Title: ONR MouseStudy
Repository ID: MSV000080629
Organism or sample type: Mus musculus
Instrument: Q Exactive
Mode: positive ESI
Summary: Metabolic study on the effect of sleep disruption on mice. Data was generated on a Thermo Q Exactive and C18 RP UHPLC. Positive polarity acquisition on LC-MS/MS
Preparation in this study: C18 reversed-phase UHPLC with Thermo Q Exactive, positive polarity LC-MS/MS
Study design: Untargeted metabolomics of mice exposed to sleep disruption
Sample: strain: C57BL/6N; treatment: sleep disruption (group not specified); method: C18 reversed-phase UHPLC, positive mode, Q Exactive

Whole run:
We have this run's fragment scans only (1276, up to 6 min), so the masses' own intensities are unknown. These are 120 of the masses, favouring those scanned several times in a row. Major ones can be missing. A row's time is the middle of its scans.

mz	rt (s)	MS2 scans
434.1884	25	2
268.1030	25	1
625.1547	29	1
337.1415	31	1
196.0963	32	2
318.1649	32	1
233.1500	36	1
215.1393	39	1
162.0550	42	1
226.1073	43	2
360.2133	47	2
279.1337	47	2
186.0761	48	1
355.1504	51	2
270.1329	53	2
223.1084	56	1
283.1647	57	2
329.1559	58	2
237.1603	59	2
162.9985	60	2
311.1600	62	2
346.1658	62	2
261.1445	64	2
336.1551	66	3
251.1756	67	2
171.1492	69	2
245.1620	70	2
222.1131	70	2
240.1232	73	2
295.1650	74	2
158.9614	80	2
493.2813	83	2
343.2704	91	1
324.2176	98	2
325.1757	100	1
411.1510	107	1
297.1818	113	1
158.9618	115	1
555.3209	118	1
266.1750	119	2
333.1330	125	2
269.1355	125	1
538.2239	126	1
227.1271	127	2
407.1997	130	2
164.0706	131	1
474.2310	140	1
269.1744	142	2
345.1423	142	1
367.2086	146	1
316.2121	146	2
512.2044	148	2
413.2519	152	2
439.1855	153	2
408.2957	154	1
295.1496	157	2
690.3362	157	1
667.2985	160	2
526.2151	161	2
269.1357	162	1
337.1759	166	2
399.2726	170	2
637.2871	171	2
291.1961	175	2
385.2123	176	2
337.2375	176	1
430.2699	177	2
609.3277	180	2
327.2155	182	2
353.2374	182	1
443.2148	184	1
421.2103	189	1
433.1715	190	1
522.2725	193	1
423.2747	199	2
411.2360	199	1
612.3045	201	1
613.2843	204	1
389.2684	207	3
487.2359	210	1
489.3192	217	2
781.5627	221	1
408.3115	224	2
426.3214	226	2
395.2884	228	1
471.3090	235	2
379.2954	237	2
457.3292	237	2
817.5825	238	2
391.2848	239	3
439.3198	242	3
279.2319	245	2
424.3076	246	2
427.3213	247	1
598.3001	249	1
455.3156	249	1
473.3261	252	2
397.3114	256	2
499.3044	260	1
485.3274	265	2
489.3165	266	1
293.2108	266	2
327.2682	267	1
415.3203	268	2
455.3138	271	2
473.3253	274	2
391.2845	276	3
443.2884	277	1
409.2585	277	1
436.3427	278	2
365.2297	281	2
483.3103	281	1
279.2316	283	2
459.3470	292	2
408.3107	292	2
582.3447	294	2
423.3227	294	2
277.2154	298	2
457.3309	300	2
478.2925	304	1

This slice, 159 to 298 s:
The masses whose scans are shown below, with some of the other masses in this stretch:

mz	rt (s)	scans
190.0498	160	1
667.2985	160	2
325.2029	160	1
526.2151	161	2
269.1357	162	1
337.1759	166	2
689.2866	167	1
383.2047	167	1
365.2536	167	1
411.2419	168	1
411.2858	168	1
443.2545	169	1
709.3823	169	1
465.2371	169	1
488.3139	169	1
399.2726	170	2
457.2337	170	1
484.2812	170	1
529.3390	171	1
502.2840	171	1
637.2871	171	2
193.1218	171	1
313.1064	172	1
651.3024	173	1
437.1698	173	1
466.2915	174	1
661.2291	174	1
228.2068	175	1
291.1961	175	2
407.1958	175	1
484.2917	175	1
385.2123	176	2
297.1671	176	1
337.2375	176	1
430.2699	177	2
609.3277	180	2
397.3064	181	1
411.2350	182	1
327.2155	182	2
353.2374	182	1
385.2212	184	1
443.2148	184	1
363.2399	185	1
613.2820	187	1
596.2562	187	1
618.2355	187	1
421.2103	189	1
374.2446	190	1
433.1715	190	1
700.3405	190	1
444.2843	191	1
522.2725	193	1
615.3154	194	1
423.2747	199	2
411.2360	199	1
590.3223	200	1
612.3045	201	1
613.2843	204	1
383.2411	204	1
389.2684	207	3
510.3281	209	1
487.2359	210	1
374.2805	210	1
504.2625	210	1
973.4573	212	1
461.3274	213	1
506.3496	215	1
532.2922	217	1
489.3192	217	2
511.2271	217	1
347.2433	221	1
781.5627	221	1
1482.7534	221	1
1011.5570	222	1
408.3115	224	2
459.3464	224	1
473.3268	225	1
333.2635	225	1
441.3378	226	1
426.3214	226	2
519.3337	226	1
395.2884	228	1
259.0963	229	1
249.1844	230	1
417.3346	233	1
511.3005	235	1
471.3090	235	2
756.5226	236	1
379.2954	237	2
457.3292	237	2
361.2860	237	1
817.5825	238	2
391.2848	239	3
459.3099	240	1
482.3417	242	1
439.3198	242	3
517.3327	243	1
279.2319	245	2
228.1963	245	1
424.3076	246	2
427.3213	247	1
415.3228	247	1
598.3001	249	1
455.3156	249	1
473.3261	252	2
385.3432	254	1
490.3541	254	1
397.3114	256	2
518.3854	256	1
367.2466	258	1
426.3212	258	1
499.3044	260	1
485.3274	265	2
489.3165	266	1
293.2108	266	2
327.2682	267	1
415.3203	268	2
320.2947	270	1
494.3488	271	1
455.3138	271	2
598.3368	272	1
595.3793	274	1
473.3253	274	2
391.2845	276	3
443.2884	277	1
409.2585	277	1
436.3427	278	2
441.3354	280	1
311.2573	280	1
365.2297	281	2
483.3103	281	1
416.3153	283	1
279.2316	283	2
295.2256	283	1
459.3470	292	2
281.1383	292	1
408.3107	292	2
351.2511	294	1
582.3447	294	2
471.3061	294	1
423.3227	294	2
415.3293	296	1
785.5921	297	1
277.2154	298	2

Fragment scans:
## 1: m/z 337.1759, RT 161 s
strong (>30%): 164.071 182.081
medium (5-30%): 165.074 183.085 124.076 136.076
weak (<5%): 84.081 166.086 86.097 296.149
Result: C17H25N2O5+; most likely C17H24N2O5 as [M+H]+. No structure assigned. A better scan would help confirm this.
Peaks: 124.076 = C7H10NO+; 136.076 = C8H10NO+; 164.071 = C9H10NO2+; 182.081 = C9H12NO3+

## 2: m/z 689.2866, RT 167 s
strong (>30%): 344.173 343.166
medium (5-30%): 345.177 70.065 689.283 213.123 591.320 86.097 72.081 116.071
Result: Low-mass fragments fit 116.071 C5H10NO2+, 86.097 C5H12N+, 72.081 C4H10N+, 70.065 C4H8N+.

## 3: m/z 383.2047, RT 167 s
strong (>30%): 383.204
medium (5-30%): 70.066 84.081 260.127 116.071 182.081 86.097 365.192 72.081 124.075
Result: Low-mass fragments fit 116.071 C5H10NO2+, 86.097 C5H12N+, 84.081 C5H10N+, 72.081 C4H10N+, 70.066 C4H8N+. Commonly read as 86.097 (leucine or isoleucine immonium), 84.081 (lysine or pipecolate immonium), 70.066 (proline immonium), though other structures fit.

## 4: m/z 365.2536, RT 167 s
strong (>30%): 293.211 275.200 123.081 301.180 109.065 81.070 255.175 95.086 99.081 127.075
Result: Low-mass fragments fit 123.081 C8H11O+, 95.086 C7H11+, 81.070 C6H9+.

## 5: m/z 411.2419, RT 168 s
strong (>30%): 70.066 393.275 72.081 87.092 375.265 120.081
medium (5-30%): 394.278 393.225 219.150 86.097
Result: Precursor loses HCl to 375.265. Low-mass fragments fit 120.081 C8H10N+, 87.092 C4H11N2+, 86.097 C5H12N+, 72.081 C4H10N+, 70.066 C4H8N+. Commonly read as 120.081 (phenylalanine immonium), 86.097 (leucine or isoleucine immonium), 70.066 (proline immonium), though other structures fit.

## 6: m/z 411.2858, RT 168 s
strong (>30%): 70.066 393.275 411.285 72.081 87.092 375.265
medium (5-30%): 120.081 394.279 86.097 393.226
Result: C22H39N2O5+; most likely C22H38N2O5 as [M+H]+. No structure assigned.
Peaks: 70.066 = C4H8N+; 72.081 = C4H10N+; 86.097 = C5H12N+; 87.092 = C4H11N2+; 120.081 = C8H10N+; 375.265 = C22H35N2O3+ (2 H2O lost); 393.275 = C22H37N2O4+ (H2O lost); 411.285 = C22H39N2O5+ (precursor)

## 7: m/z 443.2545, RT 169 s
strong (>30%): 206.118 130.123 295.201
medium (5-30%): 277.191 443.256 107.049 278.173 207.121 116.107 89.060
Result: C25H35N2O5+; most likely C25H34N2O5 as [M+H]+. No structure assigned.
Candidates for C25H34N2O5 [M+H]+, with the chance of each: 18% O=C(CCc1ccc(O)cc1)NCCCN(CCCCO)C(=O)CCc1ccc(O)cc1 (in silico); 82% other
Peaks: 107.049 = C7H7O+; 116.107 = C6H14NO+; 130.123 = C7H16NO+; 206.118 = C12H16NO2+; 277.191 = C16H25N2O2+; 295.201 = C16H27N2O3+; 443.256 = C25H35N2O5+ (precursor)

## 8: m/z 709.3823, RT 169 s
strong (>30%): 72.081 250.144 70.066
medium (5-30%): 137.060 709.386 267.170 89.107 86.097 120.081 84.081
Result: Low-mass fragments fit 120.081 C8H10N+, 89.107 C4H13N2+, 86.097 C5H12N+, 84.081 C5H10N+, 72.081 C4H10N+, 70.066 C4H8N+. Commonly read as 86.097 (leucine or isoleucine immonium), 70.066 (proline immonium), though other structures fit.

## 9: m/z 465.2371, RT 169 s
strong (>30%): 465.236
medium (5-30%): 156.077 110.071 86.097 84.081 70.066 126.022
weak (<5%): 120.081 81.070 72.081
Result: Comes out with scan 7, and the two masses fit one molecule, C25H34N2O5, as [M+H]+ there and [M+Na]+ here. So this ion is probably C25H34N2NaO5+.
Peaks: 70.066 = C4H8N+; 72.081 = C4H10N+; 81.070 = C6H9+; 84.081 = C5H10N+; 86.097 = C5H12N+; 120.081 = C8H10N+; 465.236 = C25H34N2NaO5+ (precursor)

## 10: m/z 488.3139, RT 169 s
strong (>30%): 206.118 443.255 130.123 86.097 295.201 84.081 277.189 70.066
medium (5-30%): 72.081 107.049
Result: Precursor loses C2H7N to 443.255. Low-mass fragments fit 130.123 C7H16NO+, 107.049 C7H7O+, 86.097 C5H12N+, 84.081 C5H10N+, 72.081 C4H10N+, 70.066 C4H8N+. Commonly read as 86.097 (leucine or isoleucine immonium), 84.081 (lysine or pipecolate immonium), 70.066 (proline immonium), though other structures fit.

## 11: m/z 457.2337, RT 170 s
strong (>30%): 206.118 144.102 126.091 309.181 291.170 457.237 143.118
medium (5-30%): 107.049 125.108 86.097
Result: Best ion formula, uncertain: C25H33N2O6+.
Candidates for C25H32N2O6 [M+H]+, with the chance of each: 12% O=C(O)CCCN(CCCNC(=O)CCc1ccc(O)cc1)C(=O)CCc1ccc(O)cc1 (in silico); 88% other
Peaks: 86.097 = C5H12N+; 107.049 = C7H7O+; 125.108 = C7H13N2+; 126.091 = C7H12NO+; 143.118 = C7H15N2O+; 144.102 = C7H14NO2+; 206.118 = C12H16NO2+; 291.170 = C16H23N2O3+; 309.181 = C16H25N2O4+; 457.237 = C25H33N2O6+ (precursor)

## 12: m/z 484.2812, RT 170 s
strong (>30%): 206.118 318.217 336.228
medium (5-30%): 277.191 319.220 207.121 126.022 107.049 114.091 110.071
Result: [M+H]+ of C27H37N3O5; best candidate, uncertain: CC(=O)NCCCCN(CCCNC(=O)CCc1ccc(O)cc1)C(=O)CCc1ccc(O)cc1.
Candidates for C27H37N3O5 [M+H]+, with the chance of each: 64% CC(=O)NCCCCN(CCCNC(=O)CCc1ccc(O)cc1)C(=O)CCc1ccc(O)cc1; 36% other
Peaks: 107.049 = C7H7O+; 110.071 = C5H8N3+; 114.091 = C6H12NO+; 206.118 = C12H16NO2+; 277.191 = C16H25N2O2+; 318.217 = C18H28N3O2+; 336.228 = C18H30N3O3+

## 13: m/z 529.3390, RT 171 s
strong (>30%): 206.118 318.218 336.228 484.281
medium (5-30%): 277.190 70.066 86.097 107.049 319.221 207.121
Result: Formula candidates: C29H45N4O5+, score 0.09. Precursor loses C2H7N to 484.281. Low-mass fragments fit 86.097 C5H12N+, 70.066 C4H8N+. Commonly read as 86.097 (leucine or isoleucine immonium), 70.066 (proline immonium), though other structures fit.

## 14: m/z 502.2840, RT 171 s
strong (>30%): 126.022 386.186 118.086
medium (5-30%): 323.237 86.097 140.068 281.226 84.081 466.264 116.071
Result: C25H44NO7S+; most likely C25H43NO7S as [M+H]+. No structure assigned.
Candidates for C25H43NO7S [M+H]+, with the chance of each: 13% CC(CC(=O)NCCS(=O)(=O)O)C1CCC2C3C(O)C(O)C4CC(O)CCC4(C)C3CCC12C (in silico); 6% CC(CC(=O)NCCS(=O)(=O)O)C1CCC2C3C(O)CC4CC(O)CCC4(C)C3CC(O)C12C; 3% CC12CCC(O)CC1CC(O)C1C2CCC2(C)C(C(CO)CC(=O)NCCS(=O)(=O)O)CCC12 (in silico); 78% other
Peaks: 84.081 = C5H10N+; 86.097 = C5H12N+; 116.071 = C5H10NO2+; 118.086 = C5H12NO2+; 126.022 = C2H8NO3S+; 323.237 = C23H31O+; 466.264 = C25H40NO5S+ (2 H2O lost)

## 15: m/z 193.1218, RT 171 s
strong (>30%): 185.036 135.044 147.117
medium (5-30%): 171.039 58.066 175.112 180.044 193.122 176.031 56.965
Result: Composition C12H17O2+; not identified further. Some main peaks are unassigned, so the spectrum may be mixed.

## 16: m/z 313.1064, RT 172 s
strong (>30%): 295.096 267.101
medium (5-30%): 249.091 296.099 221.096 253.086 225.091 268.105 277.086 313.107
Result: C18H17O5+; most likely C18H16O5 as [M+H]+. No structure assigned.
Peaks: 221.096 = C16H13O+ (C2H4O4 lost); 225.091 = C15H13O2+ (C3H4O3 lost); 249.091 = C17H13O2+ (CH2O2 + H2O lost); 253.086 = C16H13O3+ (C2H4O2 lost); 267.101 = C17H15O3+ (CH2O2 lost); 277.086 = C18H13O3+ (2 H2O lost); 295.096 = C18H15O4+ (H2O lost); 313.107 = C18H17O5+ (precursor)

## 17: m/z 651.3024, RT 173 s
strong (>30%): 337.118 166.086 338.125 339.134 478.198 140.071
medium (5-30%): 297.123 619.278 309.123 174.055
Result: C34H43N4O9+; most likely C34H42N4O9 as [M+H]+. No structure assigned.
Peaks: 140.071 = C7H10NO2+; 166.086 = C9H12NO2+; 174.055 = C10H8NO2+; 297.123 = C17H17N2O3+; 309.123 = C18H17N2O3+; 337.118 = C19H17N2O4+; 339.134 = C19H19N2O4+; 478.198 = C26H28N3O6+; 619.278 = C33H39N4O8+ (CH4O lost)

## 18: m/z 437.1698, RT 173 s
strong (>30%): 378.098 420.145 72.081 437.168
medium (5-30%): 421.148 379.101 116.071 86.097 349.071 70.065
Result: Formula candidates: C24H25N2O6+, score 0.47; C16H29N4O8S+, score 0.46. Precursor loses NH3 to 420.145, C3H9N to 378.098. Low-mass fragments fit 116.071 C5H10NO2+, 86.097 C5H12N+, 72.081 C4H10N+, 70.065 C4H8N+.

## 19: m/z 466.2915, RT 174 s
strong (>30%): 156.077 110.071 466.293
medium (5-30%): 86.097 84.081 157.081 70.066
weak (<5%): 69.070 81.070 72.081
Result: Best ion formula, uncertain: C24H40N3O6+.
Peaks: 69.070 = C5H9+; 70.066 = C4H8N+; 72.081 = C4H10N+; 81.070 = C6H9+; 84.081 = C5H10N+; 86.097 = C5H12N+; 110.071 = C5H8N3+; 156.077 = C6H10N3O2+; 466.293 = C24H40N3O6+ (precursor)

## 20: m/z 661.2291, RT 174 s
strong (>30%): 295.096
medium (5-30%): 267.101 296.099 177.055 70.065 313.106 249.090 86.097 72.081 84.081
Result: Low-mass fragments fit 86.097 C5H12N+, 84.081 C5H10N+, 72.081 C4H10N+, 70.065 C4H8N+.

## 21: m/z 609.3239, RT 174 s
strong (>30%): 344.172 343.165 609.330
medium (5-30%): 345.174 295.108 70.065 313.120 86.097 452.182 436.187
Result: Low-mass fragments fit 86.097 C5H12N+, 70.065 C4H8N+. Commonly read as 86.097 (leucine or isoleucine immonium), 70.065 (proline immonium), though other structures fit.

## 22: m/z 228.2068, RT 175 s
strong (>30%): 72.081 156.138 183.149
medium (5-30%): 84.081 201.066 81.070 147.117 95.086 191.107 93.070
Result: Composition C12H26N3O+; not identified further. A better scan would help confirm this.
Peaks: 72.081 = C4H10N+; 81.070 = C6H9+; 84.081 = C5H10N+; 93.070 = C7H9+; 95.086 = C7H11+; 156.138 = C9H18NO+ (C3H8N2 lost); 183.149 = C10H19N2O+ (C2H7N lost)

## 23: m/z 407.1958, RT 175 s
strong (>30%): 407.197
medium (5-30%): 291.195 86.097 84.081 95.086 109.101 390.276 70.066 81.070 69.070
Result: Best ion formula, uncertain: C22H28N2NaO4+. Another ion of the same compound would help confirm this.
Peaks: 69.070 = C5H9+; 70.066 = C4H8N+; 81.070 = C6H9+; 84.081 = C5H10N+; 86.097 = C5H12N+; 95.086 = C7H11+; 109.101 = C8H13+; 291.195 = C18H27O3+; 407.197 = C22H28N2NaO4+ (precursor)

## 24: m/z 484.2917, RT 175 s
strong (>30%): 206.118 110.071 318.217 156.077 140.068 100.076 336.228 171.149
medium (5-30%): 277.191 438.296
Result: No confident match or formula.

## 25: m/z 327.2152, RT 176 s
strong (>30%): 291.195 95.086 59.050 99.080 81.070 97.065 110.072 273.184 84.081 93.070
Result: Precursor loses 2 H2O to 291.195, 3 H2O to 273.184. Low-mass fragments fit 95.086 C7H11+, 93.070 C7H9+, 84.081 C5H10N+, 81.070 C6H9+, 59.050 C3H7O+. Commonly read as 84.081 (lysine or pipecolate immonium), though other structures fit.

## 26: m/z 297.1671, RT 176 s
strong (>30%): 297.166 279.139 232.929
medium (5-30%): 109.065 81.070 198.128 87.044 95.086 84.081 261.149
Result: Low-mass fragments fit 95.086 C7H11+, 87.044 C4H7O2+, 84.081 C5H10N+, 81.070 C6H9+. Commonly read as 84.081 (lysine or pipecolate immonium), though other structures fit.

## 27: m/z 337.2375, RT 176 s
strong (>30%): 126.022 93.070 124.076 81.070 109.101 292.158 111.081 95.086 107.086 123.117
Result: Low-mass fragments fit 123.117 C9H15+, 111.081 C7H11O+, 109.101 C8H13+, 107.086 C8H11+, 95.086 C7H11+, 93.070 C7H9+, 81.070 C6H9+.

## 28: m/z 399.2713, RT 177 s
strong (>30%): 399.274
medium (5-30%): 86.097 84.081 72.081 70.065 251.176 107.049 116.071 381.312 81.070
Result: Low-mass fragments fit 116.071 C5H10NO2+, 107.049 C7H7O+, 86.097 C5H12N+, 84.081 C5H10N+, 81.070 C6H9+, 72.081 C4H10N+, 70.065 C4H8N+. Commonly read as 86.097 (leucine or isoleucine immonium), 84.081 (lysine or pipecolate immonium), 70.065 (proline immonium), though other structures fit.

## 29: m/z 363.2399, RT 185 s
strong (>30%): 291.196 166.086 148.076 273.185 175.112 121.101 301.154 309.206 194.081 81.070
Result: C18H35O7+; most likely C18H34O7 as [M+H]+. No structure assigned.
Peaks: 81.070 = C6H9+; 175.112 = C12H15O+; 273.185 = C18H25O2+; 291.196 = C18H27O3+; 309.206 = C18H29O4+ (3 H2O lost)

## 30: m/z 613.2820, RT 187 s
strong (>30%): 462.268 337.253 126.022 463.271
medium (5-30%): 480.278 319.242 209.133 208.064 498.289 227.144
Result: Tentatively 3-Sulfocholyltaurine, CC(CCC(=O)NCCS(=O)(=O)O)C1CCC2C3C(O)CC4CC(OS(=O)(=O)O)CCC4(C)C3CC(O)C12C or a related isomer (C26H45NO10S2, [M+NH4]+). Likely class: Steroids and steroid derivatives.
Candidates for C26H45NO10S2 [M+NH4]+, with the chance of each: 28% 3-Sulfocholyltaurine, CC(CCC(=O)NCCS(=O)(=O)O)C1CCC2C3C(O)CC4CC(OS(=O)(=O)O)CCC4(C)C3CC(O)C12C; 14% CC(CCC(=O)NCCS(=O)(=O)O)C1CCC2C3C(OS(=O)(=O)O)CC4CC(O)CCC4(C)C3CC(O)C12C; 3% CC(CCC(=O)NCCS(=O)(=O)O)C1CCC2C3C(O)CC4CC(O)CCC4(C)C3CC(OS(=O)(=O)O)C12C (in silico); 55% other
Peaks: 126.022 = C2H8NO3S+; 208.064 = C7H14NO4S+; 227.144 = C16H19O+; 462.268 = C22H40NO9+; 480.278 = C22H42NO10+

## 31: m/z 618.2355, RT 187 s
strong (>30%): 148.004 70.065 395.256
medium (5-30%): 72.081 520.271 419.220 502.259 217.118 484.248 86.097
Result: Elutes with scan 30, and the two masses fit one molecule, C26H45NO10S2, as [M+NH4]+ there and [M+Na]+ here. The ion is then C26H45NNaO10S2+.
Peaks: 70.065 = C4H8N+; 72.081 = C4H10N+; 86.097 = C5H12N+; 520.271 = C26H43NNaO6S+ (H2O4S lost)

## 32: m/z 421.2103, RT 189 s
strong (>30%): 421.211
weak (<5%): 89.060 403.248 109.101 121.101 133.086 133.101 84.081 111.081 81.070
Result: C23H30N2NaO4+; most likely C23H30N2O4 as [M+Na]+. No structure assigned. Another ion of the same compound would help confirm this.
Peaks: 81.070 = C6H9+; 84.081 = C5H10N+; 109.101 = C8H13+; 111.081 = C7H11O+; 421.211 = C23H30N2NaO4+ (precursor)

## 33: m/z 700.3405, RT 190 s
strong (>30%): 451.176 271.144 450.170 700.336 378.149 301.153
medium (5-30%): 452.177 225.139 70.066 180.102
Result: C38H44F2N7O4+ fits the precursor's mass; [M+H]+ of C38H43F2N7O4. Structure not assigned.
Peaks: 70.066 = C4H8N+; 180.102 = C10H14NO2+; 225.139 = C15H17N2+; 271.144 = C16H19N2O2+; 700.336 = C38H44F2N7O4+ (precursor)

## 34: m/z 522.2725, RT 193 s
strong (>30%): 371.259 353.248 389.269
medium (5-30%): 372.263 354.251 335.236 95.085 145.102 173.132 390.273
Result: Composition C24H44NO9S+; not identified further.

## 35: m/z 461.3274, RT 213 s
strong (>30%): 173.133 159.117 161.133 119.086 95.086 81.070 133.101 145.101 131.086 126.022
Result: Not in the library, but it fragments like 3a,7k-chenodeoxy-cholic-acid (CC(CCC(=O)O)C1CCC2C3C(=O)CC4CC(O)CCC4(C)C3CCC12C) offset by +70.0419 = +C4H6O. That gives C28H44O5 ([M+H]+). The link is tentative.
Peaks: 81.070 = C6H9+; 95.086 = C7H11+; 119.086 = C9H11+; 131.086 = C10H11+; 145.101 = C11H13+; 159.117 = C12H15+; 161.133 = C12H17+; 173.133 = C13H17+

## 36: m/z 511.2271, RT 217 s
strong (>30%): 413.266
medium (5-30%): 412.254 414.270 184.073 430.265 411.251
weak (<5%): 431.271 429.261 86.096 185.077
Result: C24H38NaO8S+; most likely C24H38O8S as [M+Na]+. No structure assigned. The selected precursor is its M+2 isotope peak.

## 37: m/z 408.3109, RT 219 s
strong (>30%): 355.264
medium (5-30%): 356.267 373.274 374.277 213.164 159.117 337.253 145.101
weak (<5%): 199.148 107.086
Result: Tentatively 7alpha-hydroxy-3-oxo-5beta-cholan-24-oate, CC(CCC(=O)O)C1CCC2C3C(O)CC4CC(=O)CCC4(C)C3CCC12C or a related isomer (C24H38O4, [M+NH4]+).
Peaks: 107.086 = C8H11+; 145.101 = C11H13+; 159.117 = C12H15+; 199.148 = C15H19+; 213.164 = C16H21+; 337.253 = C24H33O+; 355.264 = C24H35O2+ (2 H2O + NH3 lost); 373.274 = C24H37O3+ (H2O + NH3 lost)

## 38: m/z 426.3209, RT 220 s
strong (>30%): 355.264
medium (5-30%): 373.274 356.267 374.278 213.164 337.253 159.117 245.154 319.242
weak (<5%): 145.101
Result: Neutral formula C24H40O5 ([M+NH4]+); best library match cholic acid, SMILES CC(CCC(=O)O)C1CCC2C3C(O)CC4CC(O)CCC4(C)C3CC(O)C12C. Stereochemistry is not determined.
Peaks: 145.101 = C11H13+; 159.117 = C12H15+; 213.164 = C16H21+; 337.253 = C24H33O+; 355.264 = C24H35O2+; 373.274 = C24H37O3+ (2 H2O + NH3 lost)

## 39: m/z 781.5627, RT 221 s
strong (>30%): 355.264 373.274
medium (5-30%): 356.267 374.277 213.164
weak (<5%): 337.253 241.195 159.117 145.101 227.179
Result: Elutes with scan 37, and together they fit one molecule, C24H38O4, as [M+NH4]+ there and [2M+H]+ here. That would make the ion C48H77O8+.
Peaks: 213.164 = C16H21+; 241.195 = C18H25+; 337.253 = C24H33O+; 355.264 = C24H35O2+; 373.274 = C24H37O3+

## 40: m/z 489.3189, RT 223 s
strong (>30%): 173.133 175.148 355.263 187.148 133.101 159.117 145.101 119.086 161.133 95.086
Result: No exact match. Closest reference: Arjungenin, CC1(C)CCC2(C(=O)O)CCC3(C)C(=CCC4C5(C)CC(O)C(O)C(C)(CO)C5CCC43C)C2C1O ([M+H-H2O]+ 487.3418), shifted by +1.9793 (+O -CH2). That gives C29H45O6+. The scaffold is a hypothesis.
Peaks: 95.086 = C7H11+; 119.086 = C9H11+; 145.101 = C11H13+; 159.117 = C12H15+; 161.133 = C12H17+; 173.133 = C13H17+; 175.148 = C13H19+; 187.148 = C14H19+

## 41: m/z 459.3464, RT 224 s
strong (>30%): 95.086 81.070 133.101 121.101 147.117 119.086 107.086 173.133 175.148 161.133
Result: C29H47O4+; most likely C29H46O4 as [M+H]+. No structure assigned.
Peaks: 81.070 = C6H9+; 95.086 = C7H11+; 107.086 = C8H11+; 119.086 = C9H11+; 147.117 = C11H15+; 161.133 = C12H17+; 173.133 = C13H17+; 175.148 = C13H19+

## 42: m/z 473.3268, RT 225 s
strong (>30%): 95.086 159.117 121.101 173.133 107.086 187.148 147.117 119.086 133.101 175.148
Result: Composition C29H45O5+; not identified further.
Peaks: 95.086 = C7H11+; 107.086 = C8H11+; 119.086 = C9H11+; 147.117 = C11H15+; 159.117 = C12H15+; 173.133 = C13H17+; 175.148 = C13H19+; 187.148 = C14H19+

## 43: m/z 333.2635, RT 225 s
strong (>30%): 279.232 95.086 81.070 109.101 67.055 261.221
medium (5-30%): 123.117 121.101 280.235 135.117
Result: Level 3: related to the [M+H]+ ion of 13,14-dihydro Prostaglandin F1-alpha, CCCCCC(O)CCC1C(O)CC(O)C1CCCCCCC(=O)O, with -C2H2 (-26.0157 Da). Likely C18H36O5, observed as [M+H]+. Reads as C2H2 fewer. The link is tentative.
Peaks: 67.055 = C5H7+; 81.070 = C6H9+; 95.086 = C7H11+; 109.101 = C8H13+; 123.117 = C9H15+; 135.117 = C10H15+; 261.221 = C18H29O+; 279.232 = C18H31O2+ (3 H2O lost)

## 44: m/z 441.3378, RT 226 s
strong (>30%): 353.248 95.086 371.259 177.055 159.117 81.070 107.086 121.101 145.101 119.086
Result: Composition C29H45O3+; not identified further.
Peaks: 81.070 = C6H9+; 95.086 = C7H11+; 107.086 = C8H11+; 119.086 = C9H11+; 145.101 = C11H13+; 159.117 = C12H15+; 177.055 = C10H9O3+; 353.248 = C24H33O2+ (C5H12O lost); 371.259 = C24H35O3+ (C5H10 lost)

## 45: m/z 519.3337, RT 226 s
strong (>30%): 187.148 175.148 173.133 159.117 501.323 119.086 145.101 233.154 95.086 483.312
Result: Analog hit: 9-acetyl-17-hydroxy-10,14-dimethyl-20-oxahexacyclo[11.9.0.0<2,10>.0<4,9>.0<14, 19>.0<19,21>]docosane | CC(=O)C12CCCCC1CC1C3CC4OC45CC(O)CCC5(C)C3CCC12C | [M+H]+ | delta +132.0423 | +C5H8O4. That gives C30H46O7 ([M+H]+). The formula is firmer than the structure.
Peaks: 95.086 = C7H11+; 119.086 = C9H11+; 145.101 = C11H13+; 159.117 = C12H15+; 173.133 = C13H17+; 175.148 = C13H19+; 187.148 = C14H19+; 483.312 = C30H43O5+ (2 H2O lost); 501.323 = C30H45O6+ (H2O lost)

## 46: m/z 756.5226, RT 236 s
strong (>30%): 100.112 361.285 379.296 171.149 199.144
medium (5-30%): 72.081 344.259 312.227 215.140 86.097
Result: C37H70N7O9+; most likely C37H69N7O9 as [M+H]+. No structure assigned. Likely class: Carboxylic acids and derivatives.
Peaks: 72.081 = C4H10N+; 86.097 = C5H12N+; 100.112 = C6H14N+; 171.149 = C9H19N2O+; 199.144 = C10H19N2O2+; 215.140 = C10H19N2O3+; 312.227 = C16H30N3O3+; 344.259 = C22H34NO2+; 361.285 = C22H37N2O2+; 379.296 = C22H39N2O3+

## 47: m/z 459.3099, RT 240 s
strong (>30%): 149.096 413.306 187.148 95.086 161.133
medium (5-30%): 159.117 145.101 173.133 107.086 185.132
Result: C28H43O5+; most likely C28H42O5 as [M+H]+. No structure assigned.
Peaks: 95.086 = C7H11+; 107.086 = C8H11+; 145.101 = C11H13+; 149.096 = C10H13O+; 159.117 = C12H15+; 161.133 = C12H17+; 173.133 = C13H17+; 185.132 = C14H17+; 187.148 = C14H19+; 413.306 = C27H41O3+ (CH2O2 lost)

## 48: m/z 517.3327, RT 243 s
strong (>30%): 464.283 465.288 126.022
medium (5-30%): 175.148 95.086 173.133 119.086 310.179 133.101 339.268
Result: Best ion formula, uncertain: C26H49N2O6S+. Likely class: Steroids and steroid derivatives.
Peaks: 95.086 = C7H11+; 119.086 = C9H11+; 126.022 = C2H8NO3S+; 173.133 = C13H17+; 175.148 = C13H19+; 310.179 = C17H26O5+•; 339.268 = C24H35O+; 464.283 = C26H42NO4S+ (2 H2O + NH3 lost)

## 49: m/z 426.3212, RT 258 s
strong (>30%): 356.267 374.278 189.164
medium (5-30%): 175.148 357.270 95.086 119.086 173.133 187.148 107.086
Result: C24H44NO5+; most likely C24H40O5 as [M+NH4]+. No structure assigned.
Candidates for C24H40O5 [M+NH4]+, with the chance of each: 6% CC(CCC(=O)O)C1CCC2(O)C1(C)CCC1C3(C)CC(O)CCC3CCC12O; 3% beta-Phocaecholate, CC(CC(O)C(=O)O)C1CCC2C3C(O)CC4CC(O)CCC4(C)C3CCC12C; 3% cholic acid, CC(CCC(=O)O)C1CCC2C3C(O)CC4CC(O)CCC4(C)C3CC(O)C12C; 3% CC(CCC(=O)O)C1(O)CCC2C3C(O)CC4CC(O)CCC4(C)C3CCC21C; 85% other
Peaks: 95.086 = C7H11+; 107.086 = C8H11+; 119.086 = C9H11+; 173.133 = C13H17+; 175.148 = C13H19+; 187.148 = C14H19+; 189.164 = C14H21+

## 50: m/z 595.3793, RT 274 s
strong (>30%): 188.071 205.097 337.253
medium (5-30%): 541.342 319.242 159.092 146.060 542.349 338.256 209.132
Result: Best ion formula, uncertain: C28H55N2O11+. Another ion of the same compound would help confirm this.
Peaks: 146.060 = C9H8NO+; 159.092 = C10H11N2+; 188.071 = C11H10NO2+; 205.097 = C11H13N2O2+; 209.132 = C16H17+; 319.242 = C24H31+

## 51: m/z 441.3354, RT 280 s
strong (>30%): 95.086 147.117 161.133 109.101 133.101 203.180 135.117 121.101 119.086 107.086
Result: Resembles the [M+H-H2O]+ spectrum of Beta-Boswellic acid (CC1CCC2(C)CCC3(C)C(=CCC4C5(C)CCC(O)C(C)(C(=O)O)C5CCC43C)C2C1C, m/z 439.3571); the precursor differs by +O -CH2. That gives C29H45O3+. The link is tentative.
Peaks: 95.086 = C7H11+; 107.086 = C8H11+; 109.101 = C8H13+; 119.086 = C9H11+; 135.117 = C10H15+; 147.117 = C11H15+; 161.133 = C12H17+; 203.180 = C15H23+

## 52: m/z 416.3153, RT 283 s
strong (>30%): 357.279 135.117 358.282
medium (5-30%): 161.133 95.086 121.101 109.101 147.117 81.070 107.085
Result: Composition C26H42NO3+; not identified further.
Peaks: 81.070 = C6H9+; 95.086 = C7H11+; 107.085 = C8H11+; 109.101 = C8H13+; 135.117 = C10H15+; 147.117 = C11H15+; 161.133 = C12H17+; 357.279 = C24H37O2+ (C2H5NO lost)

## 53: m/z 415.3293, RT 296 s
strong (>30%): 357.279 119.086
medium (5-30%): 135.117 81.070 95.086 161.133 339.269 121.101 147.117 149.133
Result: Low-mass fragments fit 161.133 C12H17+, 149.133 C11H17+, 147.117 C11H15+, 135.117 C10H15+, 119.086 C9H11+, 95.086 C7H11+, 81.070 C6H9+.

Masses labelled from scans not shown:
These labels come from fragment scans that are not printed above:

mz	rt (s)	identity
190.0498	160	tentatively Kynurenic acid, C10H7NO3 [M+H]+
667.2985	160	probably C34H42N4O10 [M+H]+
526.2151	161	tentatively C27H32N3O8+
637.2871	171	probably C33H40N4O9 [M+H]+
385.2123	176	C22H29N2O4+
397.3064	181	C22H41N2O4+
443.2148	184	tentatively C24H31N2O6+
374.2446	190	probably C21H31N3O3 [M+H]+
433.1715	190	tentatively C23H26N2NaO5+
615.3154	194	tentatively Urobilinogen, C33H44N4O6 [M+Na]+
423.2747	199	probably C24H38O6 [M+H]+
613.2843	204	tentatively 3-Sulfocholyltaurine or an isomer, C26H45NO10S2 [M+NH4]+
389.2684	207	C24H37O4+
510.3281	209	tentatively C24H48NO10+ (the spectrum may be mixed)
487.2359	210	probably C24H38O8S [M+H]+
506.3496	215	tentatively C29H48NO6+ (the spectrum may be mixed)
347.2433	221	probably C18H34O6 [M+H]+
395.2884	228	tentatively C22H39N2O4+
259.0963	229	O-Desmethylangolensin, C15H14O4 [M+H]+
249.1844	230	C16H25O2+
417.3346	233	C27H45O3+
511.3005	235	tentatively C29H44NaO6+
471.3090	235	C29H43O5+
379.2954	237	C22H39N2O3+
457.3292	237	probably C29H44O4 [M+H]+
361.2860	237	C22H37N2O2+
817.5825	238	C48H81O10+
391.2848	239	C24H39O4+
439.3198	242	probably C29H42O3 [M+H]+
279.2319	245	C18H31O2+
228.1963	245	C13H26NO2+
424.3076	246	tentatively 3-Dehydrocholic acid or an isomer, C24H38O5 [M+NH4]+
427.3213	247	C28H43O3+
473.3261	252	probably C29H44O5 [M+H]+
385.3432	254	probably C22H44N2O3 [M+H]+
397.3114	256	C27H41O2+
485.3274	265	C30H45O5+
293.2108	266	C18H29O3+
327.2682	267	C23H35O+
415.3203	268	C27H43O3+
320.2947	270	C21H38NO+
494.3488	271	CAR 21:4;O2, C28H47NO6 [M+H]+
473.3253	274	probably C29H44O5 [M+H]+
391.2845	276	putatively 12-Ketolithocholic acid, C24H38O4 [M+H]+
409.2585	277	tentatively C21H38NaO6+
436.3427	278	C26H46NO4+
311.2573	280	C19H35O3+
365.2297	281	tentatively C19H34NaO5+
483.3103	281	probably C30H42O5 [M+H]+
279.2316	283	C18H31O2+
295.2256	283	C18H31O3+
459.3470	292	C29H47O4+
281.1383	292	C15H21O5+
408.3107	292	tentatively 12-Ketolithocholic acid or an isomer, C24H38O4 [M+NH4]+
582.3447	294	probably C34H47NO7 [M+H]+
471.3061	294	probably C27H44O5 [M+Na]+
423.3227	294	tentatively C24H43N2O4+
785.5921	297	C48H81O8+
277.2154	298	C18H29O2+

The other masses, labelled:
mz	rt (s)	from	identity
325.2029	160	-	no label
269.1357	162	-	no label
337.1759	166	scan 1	probably C17H24N2O5 [M+H]+
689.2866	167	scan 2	no label
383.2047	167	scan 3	no label
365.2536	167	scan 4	no label
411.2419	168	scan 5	no label
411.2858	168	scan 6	probably C22H38N2O5 [M+H]+
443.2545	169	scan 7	probably C25H34N2O5 [M+H]+
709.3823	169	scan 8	no label
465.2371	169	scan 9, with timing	probably [M+Na]+ of the molecule that gives 443.2545 (C25H34N2O5)
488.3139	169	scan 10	no label
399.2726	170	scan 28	no label
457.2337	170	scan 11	tentatively C25H33N2O6+
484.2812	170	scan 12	tentatively CC(=O)NCCCCN(CCCNC(=O)CCc1ccc(O)cc1)C(=O)CCc1ccc(O)cc1, C27H37N3O5 [M+H]+
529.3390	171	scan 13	no label
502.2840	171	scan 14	probably C25H43NO7S [M+H]+
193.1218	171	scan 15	probably C12H17O2+ (the spectrum may be mixed)
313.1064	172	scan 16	probably C18H16O5 [M+H]+
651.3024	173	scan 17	probably C34H42N4O9 [M+H]+
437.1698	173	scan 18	no label
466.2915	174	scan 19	tentatively C24H40N3O6+
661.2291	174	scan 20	no label
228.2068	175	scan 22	probably C12H26N3O+
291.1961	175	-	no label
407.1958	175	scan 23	tentatively C22H28N2NaO4+
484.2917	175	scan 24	no label
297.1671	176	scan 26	no label
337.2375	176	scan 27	no label
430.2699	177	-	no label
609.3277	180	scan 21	no label
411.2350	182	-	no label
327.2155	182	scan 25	no label
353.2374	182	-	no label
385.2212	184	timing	probably [M+Na]+ of the molecule that gives 363.2399 (C18H34O7)
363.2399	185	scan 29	probably C18H34O7 [M+H]+
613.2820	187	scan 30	tentatively 3-Sulfocholyltaurine or an isomer, C26H45NO10S2 [M+NH4]+
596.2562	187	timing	probably [M+H]+ of the molecule that gives 613.2820 (tentatively 3-Sulfocholyltaurine or an isomer)
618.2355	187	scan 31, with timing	probably [M+Na]+ of the molecule that gives 613.2820 (tentatively 3-Sulfocholyltaurine or an isomer)
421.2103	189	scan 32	probably C23H30N2O4 [M+Na]+
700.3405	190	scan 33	probably C38H43F2N7O4 [M+H]+
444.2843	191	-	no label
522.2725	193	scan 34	probably C24H44NO9S+
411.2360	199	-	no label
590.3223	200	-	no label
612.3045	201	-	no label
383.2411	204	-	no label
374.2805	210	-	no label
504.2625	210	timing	probably [M+NH4]+ of the molecule that gives 487.2359 (C24H38O8S)
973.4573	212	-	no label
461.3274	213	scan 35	probably C28H44O5 [M+H]+
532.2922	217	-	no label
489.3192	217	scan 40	C29H45O6+
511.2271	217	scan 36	perhaps an isotope peak of C24H38NaO8S+
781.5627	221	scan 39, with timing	probably [2M+H]+ of the molecule that gives 408.3115 (tentatively 7alpha-hydroxy-3-oxo-5beta-cholan-24-oate or an isomer)
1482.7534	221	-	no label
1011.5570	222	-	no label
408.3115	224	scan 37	tentatively 7alpha-hydroxy-3-oxo-5beta-cholan-24-oate or an isomer, C24H38O4 [M+NH4]+
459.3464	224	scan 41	probably C29H46O4 [M+H]+
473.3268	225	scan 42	C29H45O5+
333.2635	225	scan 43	probably C18H36O5 [M+H]+
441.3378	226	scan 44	C29H45O3+
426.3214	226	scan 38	putatively cholic acid, C24H40O5 [M+NH4]+
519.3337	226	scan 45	probably C30H46O7 [M+H]+
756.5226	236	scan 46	probably C37H69N7O9 [M+H]+
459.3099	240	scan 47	probably C28H42O5 [M+H]+
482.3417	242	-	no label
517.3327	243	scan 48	tentatively C26H49N2O6S+
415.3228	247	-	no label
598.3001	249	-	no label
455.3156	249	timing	probably [M+H-H2O]+ of the molecule that gives 473.3261 (C29H44O5)
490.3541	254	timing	probably [M+NH4]+ of the molecule that gives 473.3261 (C29H44O5)
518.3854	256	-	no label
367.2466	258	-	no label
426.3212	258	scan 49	probably C24H40O5 [M+NH4]+
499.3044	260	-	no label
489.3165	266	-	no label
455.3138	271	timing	probably [M+H-H2O]+ of the molecule that gives 473.3253 (C29H44O5)
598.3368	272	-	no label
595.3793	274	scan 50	tentatively C28H55N2O11+
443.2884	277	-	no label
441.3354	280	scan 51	C29H45O3+
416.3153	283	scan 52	C26H42NO3+
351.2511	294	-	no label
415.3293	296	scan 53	no label

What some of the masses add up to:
- At 169 s, 2 masses probably come from one molecule, C25H34N2O5: 443.2545 [M+H]+ and 465.2371 [M+Na]+.
- At 185 s, 2 masses probably come from one molecule, C18H34O7: 363.2399 [M+H]+ and 385.2212 [M+Na]+.
- At 187 s, 3 masses probably come from one molecule, tentatively 3-Sulfocholyltaurine or an isomer (C26H45NO10S2): 613.2820 [M+NH4]+, 596.2562 [M+H]+ and 618.2355 [M+Na]+.
- At 210 s, 2 masses probably come from one molecule, C24H38O8S: 487.2359 [M+H]+ and 504.2625 [M+NH4]+.
- At 224 s, 2 masses probably come from one molecule, tentatively 7alpha-hydroxy-3-oxo-5beta-cholan-24-oate or an isomer (C24H38O4): 408.3115 [M+NH4]+ and 781.5627 [2M+H]+.
- At 252 s, 3 masses probably come from one molecule, C29H44O5: 473.3261 [M+H]+, 490.3541 [M+NH4]+ and 455.3156 [M+H-H2O]+.
- At 274 s, 2 masses probably come from one molecule, C29H44O5: 473.3253 [M+H]+ and 455.3138 [M+H-H2O]+.